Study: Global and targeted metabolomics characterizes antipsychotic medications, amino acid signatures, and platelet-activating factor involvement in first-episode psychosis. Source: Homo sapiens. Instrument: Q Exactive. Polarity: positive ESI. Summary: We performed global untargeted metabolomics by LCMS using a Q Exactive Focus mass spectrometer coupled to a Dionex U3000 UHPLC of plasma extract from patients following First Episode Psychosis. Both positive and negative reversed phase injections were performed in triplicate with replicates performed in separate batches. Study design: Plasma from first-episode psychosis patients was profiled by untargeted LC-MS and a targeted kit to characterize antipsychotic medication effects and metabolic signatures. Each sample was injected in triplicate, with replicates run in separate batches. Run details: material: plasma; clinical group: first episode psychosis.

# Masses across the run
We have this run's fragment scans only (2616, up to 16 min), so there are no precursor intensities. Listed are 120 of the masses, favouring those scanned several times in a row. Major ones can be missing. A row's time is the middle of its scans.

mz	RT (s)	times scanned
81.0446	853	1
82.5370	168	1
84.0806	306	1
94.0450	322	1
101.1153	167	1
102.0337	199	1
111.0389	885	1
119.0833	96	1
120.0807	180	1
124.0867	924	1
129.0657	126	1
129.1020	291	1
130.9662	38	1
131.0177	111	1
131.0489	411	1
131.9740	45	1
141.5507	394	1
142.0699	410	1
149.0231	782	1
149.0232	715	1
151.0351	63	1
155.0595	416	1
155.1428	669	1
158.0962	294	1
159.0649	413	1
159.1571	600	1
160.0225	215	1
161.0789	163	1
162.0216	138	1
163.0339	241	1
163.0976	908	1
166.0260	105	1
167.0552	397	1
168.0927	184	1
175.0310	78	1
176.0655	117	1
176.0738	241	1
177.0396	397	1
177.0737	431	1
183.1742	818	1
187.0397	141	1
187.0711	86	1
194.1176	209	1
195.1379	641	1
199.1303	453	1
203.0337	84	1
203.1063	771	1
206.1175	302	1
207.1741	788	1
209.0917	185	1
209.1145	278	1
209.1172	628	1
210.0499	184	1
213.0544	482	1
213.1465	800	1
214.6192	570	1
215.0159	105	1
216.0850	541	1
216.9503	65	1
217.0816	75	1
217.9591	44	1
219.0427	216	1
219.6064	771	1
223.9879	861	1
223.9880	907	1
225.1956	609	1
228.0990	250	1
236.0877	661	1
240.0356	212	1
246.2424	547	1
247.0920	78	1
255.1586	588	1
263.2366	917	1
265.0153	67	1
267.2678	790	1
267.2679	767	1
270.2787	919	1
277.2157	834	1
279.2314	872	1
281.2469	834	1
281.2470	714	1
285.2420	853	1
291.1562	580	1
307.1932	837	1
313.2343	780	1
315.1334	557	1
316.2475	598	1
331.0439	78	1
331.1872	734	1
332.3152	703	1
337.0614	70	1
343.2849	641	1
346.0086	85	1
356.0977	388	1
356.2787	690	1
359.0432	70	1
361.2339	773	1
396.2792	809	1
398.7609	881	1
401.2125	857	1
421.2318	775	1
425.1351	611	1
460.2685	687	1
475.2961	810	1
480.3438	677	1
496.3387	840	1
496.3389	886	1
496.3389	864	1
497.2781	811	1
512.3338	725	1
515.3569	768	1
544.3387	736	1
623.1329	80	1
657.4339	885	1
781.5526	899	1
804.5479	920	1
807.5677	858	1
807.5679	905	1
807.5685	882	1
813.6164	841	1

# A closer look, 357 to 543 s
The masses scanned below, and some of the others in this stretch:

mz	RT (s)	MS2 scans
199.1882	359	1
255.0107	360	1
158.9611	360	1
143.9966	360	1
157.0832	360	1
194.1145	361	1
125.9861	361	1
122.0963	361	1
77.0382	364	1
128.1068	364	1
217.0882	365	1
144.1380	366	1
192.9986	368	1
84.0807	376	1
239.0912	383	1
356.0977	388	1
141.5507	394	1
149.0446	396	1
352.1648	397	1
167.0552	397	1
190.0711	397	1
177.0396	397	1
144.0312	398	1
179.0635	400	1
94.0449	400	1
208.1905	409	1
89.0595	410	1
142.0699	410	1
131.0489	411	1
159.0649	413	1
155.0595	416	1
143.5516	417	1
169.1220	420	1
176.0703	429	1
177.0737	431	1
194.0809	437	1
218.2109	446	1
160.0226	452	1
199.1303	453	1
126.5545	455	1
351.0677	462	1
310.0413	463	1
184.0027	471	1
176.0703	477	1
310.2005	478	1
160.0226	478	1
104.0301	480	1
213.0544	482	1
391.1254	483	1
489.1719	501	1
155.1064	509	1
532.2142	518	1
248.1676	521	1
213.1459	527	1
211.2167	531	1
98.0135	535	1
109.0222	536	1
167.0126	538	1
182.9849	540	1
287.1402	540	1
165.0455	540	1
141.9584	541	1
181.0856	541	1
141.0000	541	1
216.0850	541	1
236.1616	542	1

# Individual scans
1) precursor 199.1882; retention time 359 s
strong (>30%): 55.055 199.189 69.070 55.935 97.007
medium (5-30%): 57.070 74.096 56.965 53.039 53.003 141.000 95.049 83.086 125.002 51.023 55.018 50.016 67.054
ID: By mass alone: 74.096 C4H12N+.

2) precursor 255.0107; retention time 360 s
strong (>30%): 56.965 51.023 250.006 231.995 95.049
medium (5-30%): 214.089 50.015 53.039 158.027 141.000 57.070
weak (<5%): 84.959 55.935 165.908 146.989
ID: By mass alone: 53.039 C4H5+, 51.023 C4H3+.

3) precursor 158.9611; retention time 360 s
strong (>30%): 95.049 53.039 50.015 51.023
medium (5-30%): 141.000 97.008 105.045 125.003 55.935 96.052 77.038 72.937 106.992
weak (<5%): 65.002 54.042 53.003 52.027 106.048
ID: No annotation.

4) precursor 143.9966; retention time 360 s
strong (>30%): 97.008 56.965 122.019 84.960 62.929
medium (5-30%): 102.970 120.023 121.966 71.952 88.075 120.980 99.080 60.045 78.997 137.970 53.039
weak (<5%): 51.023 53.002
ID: Reads as inorganic or metal-containing ion. This scan alone may not settle the call. Confidence 0.78.

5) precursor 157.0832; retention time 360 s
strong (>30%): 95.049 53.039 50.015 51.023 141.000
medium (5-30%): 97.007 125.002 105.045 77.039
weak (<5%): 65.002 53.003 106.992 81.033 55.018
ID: Tentative composition C6H14NaO3+. The call may need more than this one scan.

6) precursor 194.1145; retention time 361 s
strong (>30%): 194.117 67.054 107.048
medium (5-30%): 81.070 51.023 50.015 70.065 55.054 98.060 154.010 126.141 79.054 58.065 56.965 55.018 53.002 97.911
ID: Tentative composition C11H16NO2+. Confidence 0.83.
Peak assignments:
  194.117 C11H16NO2+ precursor
  107.048 C7H7O+
  98.060 C5H8NO+
  81.070 C6H9+
  79.054 C6H7+
  70.065 C4H8N+
  67.054 C5H7+
  58.065 C3H8N+
  55.054 C4H7+
  55.018 C3H3O+
  53.002 C3HO+
  51.023 C4H3+
  50.015 C4H2+•

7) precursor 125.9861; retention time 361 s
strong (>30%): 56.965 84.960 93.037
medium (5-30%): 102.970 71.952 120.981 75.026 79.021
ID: Reads as inorganic or metal-containing ion. Confidence 0.80.

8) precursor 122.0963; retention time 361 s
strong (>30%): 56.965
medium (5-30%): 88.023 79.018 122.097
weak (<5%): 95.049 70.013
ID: The ion is C8H12N+. This scan alone may not settle the call. Some main peaks are unassigned, so the spectrum may be mixed.

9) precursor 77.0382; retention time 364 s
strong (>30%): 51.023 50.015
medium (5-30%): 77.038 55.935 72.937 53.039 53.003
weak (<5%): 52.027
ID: Tentative composition C6H5+. Confidence 0.67.
Peak assignments:
  77.038 C6H5+ precursor
  51.023 C4H3+
  50.015 C4H2+•

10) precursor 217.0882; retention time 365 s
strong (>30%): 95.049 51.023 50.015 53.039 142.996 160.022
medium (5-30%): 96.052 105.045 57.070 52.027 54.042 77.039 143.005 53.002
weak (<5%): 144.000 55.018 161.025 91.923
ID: By mass alone: 95.049 C6H7O+, 57.070 C4H9+, 53.039 C4H5+, 51.023 C4H3+. Ranked ion formulas (unconfirmed): C10H17O3S+ 0.09.

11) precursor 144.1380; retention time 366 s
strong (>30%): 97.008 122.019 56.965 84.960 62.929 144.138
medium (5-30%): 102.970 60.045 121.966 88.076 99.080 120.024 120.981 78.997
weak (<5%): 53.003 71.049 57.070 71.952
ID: The ion is C8H18NO+. This scan alone may not settle the call. Some main peaks are unassigned, so the spectrum may be mixed.

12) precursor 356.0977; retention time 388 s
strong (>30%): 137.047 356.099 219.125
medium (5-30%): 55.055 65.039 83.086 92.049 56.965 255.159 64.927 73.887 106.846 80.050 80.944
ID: Ranked ion formulas (unconfirmed): C15H18NO9+ 0.66; C16H22NO4S2+ 0.14. If C15H18NO9+: peaks explained: 83.086 C6H11+, 65.039 C5H5+, 55.055 C4H7+.

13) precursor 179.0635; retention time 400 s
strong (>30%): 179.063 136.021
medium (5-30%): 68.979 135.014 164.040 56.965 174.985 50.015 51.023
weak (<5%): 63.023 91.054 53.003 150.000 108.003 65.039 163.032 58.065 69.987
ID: Tentative composition C9H11N2S+. Confidence 0.82.
Peak assignments:
  179.063 C9H11N2S+ precursor
  164.040 C8H8N2S+•
  163.032 C8H7N2S+
  136.021 C7H6NS+
  135.014 C7H5NS+•
  91.054 C7H7+
  68.979 C3HS+
  65.039 C5H5+
  63.023 C5H3+
  58.065 C3H8N+
  51.023 C4H3+
  50.015 C4H2+•
Structure candidates for C9H10N2S [M+H]+, most likely first:
  N,N-dimethyl-1,3-benzothiazol-2-amine, CN(C)c1nc2ccccc2s1 (0.48)
  none of these (0.52)

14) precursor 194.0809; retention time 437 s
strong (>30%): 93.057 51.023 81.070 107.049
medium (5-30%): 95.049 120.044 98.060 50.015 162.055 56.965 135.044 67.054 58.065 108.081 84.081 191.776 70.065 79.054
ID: Likely formula C10H11NO3 ([M+H]+, ion C10H12NO3+). Confidence 0.83.
Peak assignments:
  162.055 C9H8NO2+
  135.044 C8H7O2+
  120.044 C7H6NO+
  108.081 C7H10N+
  107.049 C7H7O+
  98.060 C5H8NO+
  95.049 C6H7O+
  93.057 C6H7N+•
  81.070 C6H9+
  79.054 C6H7+
  70.065 C4H8N+
  67.054 C5H7+
  58.065 C3H8N+
  51.023 C4H3+
  50.015 C4H2+•
Structure candidates for C10H11NO3 [M+H]+, most likely first:
  methyl 4-acetamidobenzoate, COC(=O)c1ccc(NC(C)=O)cc1 (0.21)
  none of these (0.79)

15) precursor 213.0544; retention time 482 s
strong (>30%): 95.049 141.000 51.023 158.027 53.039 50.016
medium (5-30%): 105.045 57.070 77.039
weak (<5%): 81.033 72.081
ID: By mass alone: 105.045 C6H5N2+, 77.039 C6H5+, 57.070 C4H9+, 53.039 C4H5+, 51.023 C4H3+.

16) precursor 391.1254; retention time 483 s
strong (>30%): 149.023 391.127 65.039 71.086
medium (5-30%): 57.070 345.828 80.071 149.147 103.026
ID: By mass alone: 71.086 C5H11+, 65.039 C5H5+, 57.070 C4H9+. Ranked ion formulas (unconfirmed): C20H20N2NaO5+ 0.27.

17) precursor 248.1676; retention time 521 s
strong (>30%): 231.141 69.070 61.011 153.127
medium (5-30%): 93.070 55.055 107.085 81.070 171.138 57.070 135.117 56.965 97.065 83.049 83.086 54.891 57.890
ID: The ion is C12H26NO2S+. Confidence 0.98.
Peak assignments:
  231.141 C12H23O2S+
  171.138 C10H19O2+
  153.127 C10H17O+
  135.117 C10H15+
  107.085 C8H11+
  97.065 C6H9O+
  93.070 C7H9+
  83.086 C6H11+
  83.049 C5H7O+
  81.070 C6H9+
  69.070 C5H9+
  61.011 C2H5S+
  57.070 C4H9+
  55.055 C4H7+

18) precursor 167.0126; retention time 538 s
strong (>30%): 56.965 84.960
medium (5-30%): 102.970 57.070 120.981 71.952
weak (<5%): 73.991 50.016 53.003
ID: Reads as inorganic or metal-containing ion. Confidence 0.80.

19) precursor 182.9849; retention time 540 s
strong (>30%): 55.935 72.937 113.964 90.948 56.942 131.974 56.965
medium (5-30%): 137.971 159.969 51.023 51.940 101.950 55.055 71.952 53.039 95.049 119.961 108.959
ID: Reads as inorganic or metal-containing ion. Confidence 0.80.

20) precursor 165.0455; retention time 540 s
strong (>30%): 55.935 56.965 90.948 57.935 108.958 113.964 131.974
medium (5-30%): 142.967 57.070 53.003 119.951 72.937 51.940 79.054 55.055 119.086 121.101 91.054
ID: By mass alone: 91.054 C7H7+, 79.054 C6H7+.

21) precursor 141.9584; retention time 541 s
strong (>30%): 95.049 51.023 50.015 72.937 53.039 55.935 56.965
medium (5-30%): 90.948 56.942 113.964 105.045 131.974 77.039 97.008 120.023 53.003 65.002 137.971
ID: Probably not a sample metabolite as such: iron adduct ion, FeC3H4NO2+. Confidence 0.97.

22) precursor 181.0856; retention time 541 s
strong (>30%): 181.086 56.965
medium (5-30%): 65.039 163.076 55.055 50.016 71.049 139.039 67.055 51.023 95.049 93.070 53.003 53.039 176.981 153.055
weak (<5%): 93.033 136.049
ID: Likely formula C10H12O3 ([M+H]+, ion C10H13O3+). Confidence 0.84.
Peak assignments:
  181.086 C10H13O3+ precursor
  163.076 C10H11O2+
  153.055 C8H9O3+
  139.039 C7H7O3+
  95.049 C6H7O+
  93.070 C7H9+
  93.033 C6H5O+
  71.049 C4H7O+
  67.055 C5H7+
  65.039 C5H5+
  55.055 C4H7+
  53.039 C4H5+
  53.003 C3HO+
  51.023 C4H3+
  50.016 C4H2+•
Structure candidates for C10H12O3 [M+H]+, most likely first:
  1-(2,4-Dihydroxyphenyl)-1-butanone, CCCC(=O)c1ccc(O)cc1O (0.41)
  CCCC(=O)c1ccc(=O)oc1C (in silico) (0.03)
  2-propyl-3-hydroxyethylenepyran-4-one, CCCc1occc(=O)c1C=CO (0.03)
  6-((1'S,2'R)-2'-propyloxiran-1-yl)-2H-pyran-2-one, CCCC1OC1c1cccc(=O)o1 (0.03)
  none of these (0.50)

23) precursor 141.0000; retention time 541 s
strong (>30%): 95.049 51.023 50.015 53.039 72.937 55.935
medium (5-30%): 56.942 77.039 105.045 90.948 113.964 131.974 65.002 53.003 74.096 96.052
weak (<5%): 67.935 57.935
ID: The ion is C6H5O2S+. Some main peaks are unassigned, so the spectrum may be mixed.

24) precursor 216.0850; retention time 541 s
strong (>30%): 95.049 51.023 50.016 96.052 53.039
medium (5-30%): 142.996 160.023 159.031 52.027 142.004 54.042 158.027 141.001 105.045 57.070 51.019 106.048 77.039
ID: Mass differences fit C4H8 to 160.023. By mass alone: 105.045 C6H5N2+, 95.049 C6H7O+, 77.039 C6H5+, 57.070 C4H9+, 53.039 C4H5+, 51.023 C4H3+.

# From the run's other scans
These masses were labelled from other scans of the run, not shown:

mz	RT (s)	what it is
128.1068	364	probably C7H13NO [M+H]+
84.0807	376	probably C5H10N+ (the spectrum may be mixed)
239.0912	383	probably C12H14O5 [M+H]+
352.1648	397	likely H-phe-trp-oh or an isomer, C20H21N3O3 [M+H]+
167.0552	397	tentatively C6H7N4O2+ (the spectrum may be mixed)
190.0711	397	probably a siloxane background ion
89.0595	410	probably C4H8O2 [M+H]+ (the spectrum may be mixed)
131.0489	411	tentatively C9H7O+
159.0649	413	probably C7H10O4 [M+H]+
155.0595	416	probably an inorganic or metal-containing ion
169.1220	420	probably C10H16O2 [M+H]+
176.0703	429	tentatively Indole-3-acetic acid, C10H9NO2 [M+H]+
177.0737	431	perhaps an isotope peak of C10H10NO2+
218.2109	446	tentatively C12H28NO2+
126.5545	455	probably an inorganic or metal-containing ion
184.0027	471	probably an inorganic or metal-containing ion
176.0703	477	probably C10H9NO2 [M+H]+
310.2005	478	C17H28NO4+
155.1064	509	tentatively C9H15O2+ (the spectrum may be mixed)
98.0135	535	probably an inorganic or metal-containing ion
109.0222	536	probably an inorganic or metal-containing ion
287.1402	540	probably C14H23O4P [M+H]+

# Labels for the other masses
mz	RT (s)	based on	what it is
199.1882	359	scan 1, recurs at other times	unlabelled (perhaps background, or a peak's tail)
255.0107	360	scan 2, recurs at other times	unlabelled (perhaps background, or a peak's tail)
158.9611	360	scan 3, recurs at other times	unlabelled (perhaps background, or a peak's tail)
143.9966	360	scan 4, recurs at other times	probably an inorganic or metal-containing ion (perhaps background, or a peak's tail)
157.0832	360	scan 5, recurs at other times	tentatively C6H14NaO3+ (perhaps background, or a peak's tail)
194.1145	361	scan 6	tentatively C11H16NO2+
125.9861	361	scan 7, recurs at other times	probably an inorganic or metal-containing ion (perhaps background, or a peak's tail)
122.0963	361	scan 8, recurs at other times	probably C8H12N+ (the spectrum may be mixed) (perhaps background, or a peak's tail)
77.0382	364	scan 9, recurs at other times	tentatively C6H5+ (perhaps background, or a peak's tail)
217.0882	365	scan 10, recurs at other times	unlabelled (perhaps background, or a peak's tail)
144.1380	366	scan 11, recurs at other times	probably C8H18NO+ (the spectrum may be mixed) (perhaps background, or a peak's tail)
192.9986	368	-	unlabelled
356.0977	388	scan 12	unlabelled
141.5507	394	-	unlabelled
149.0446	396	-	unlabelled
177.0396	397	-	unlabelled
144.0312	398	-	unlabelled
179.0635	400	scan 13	tentatively C9H11N2S+
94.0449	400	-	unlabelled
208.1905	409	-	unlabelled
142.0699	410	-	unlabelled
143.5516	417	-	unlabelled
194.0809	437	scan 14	probably C10H11NO3 [M+H]+
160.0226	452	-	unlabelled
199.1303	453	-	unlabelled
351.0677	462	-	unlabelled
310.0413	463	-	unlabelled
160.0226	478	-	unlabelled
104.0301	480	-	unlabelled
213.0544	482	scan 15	unlabelled
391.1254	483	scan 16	unlabelled
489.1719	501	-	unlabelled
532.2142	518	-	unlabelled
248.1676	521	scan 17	C12H26NO2S+
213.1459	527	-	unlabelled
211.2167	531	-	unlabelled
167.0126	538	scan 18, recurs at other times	probably an inorganic or metal-containing ion (perhaps background, or a peak's tail)
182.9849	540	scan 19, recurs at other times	probably an inorganic or metal-containing ion (perhaps background, or a peak's tail)
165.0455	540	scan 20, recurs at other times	unlabelled (perhaps background, or a peak's tail)
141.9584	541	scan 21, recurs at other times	probably an iron adduct ion (perhaps background, or a peak's tail)
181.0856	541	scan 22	probably C10H12O3 [M+H]+
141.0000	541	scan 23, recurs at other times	probably C6H5O2S+ (the spectrum may be mixed) (perhaps background, or a peak's tail)
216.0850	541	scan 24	unlabelled
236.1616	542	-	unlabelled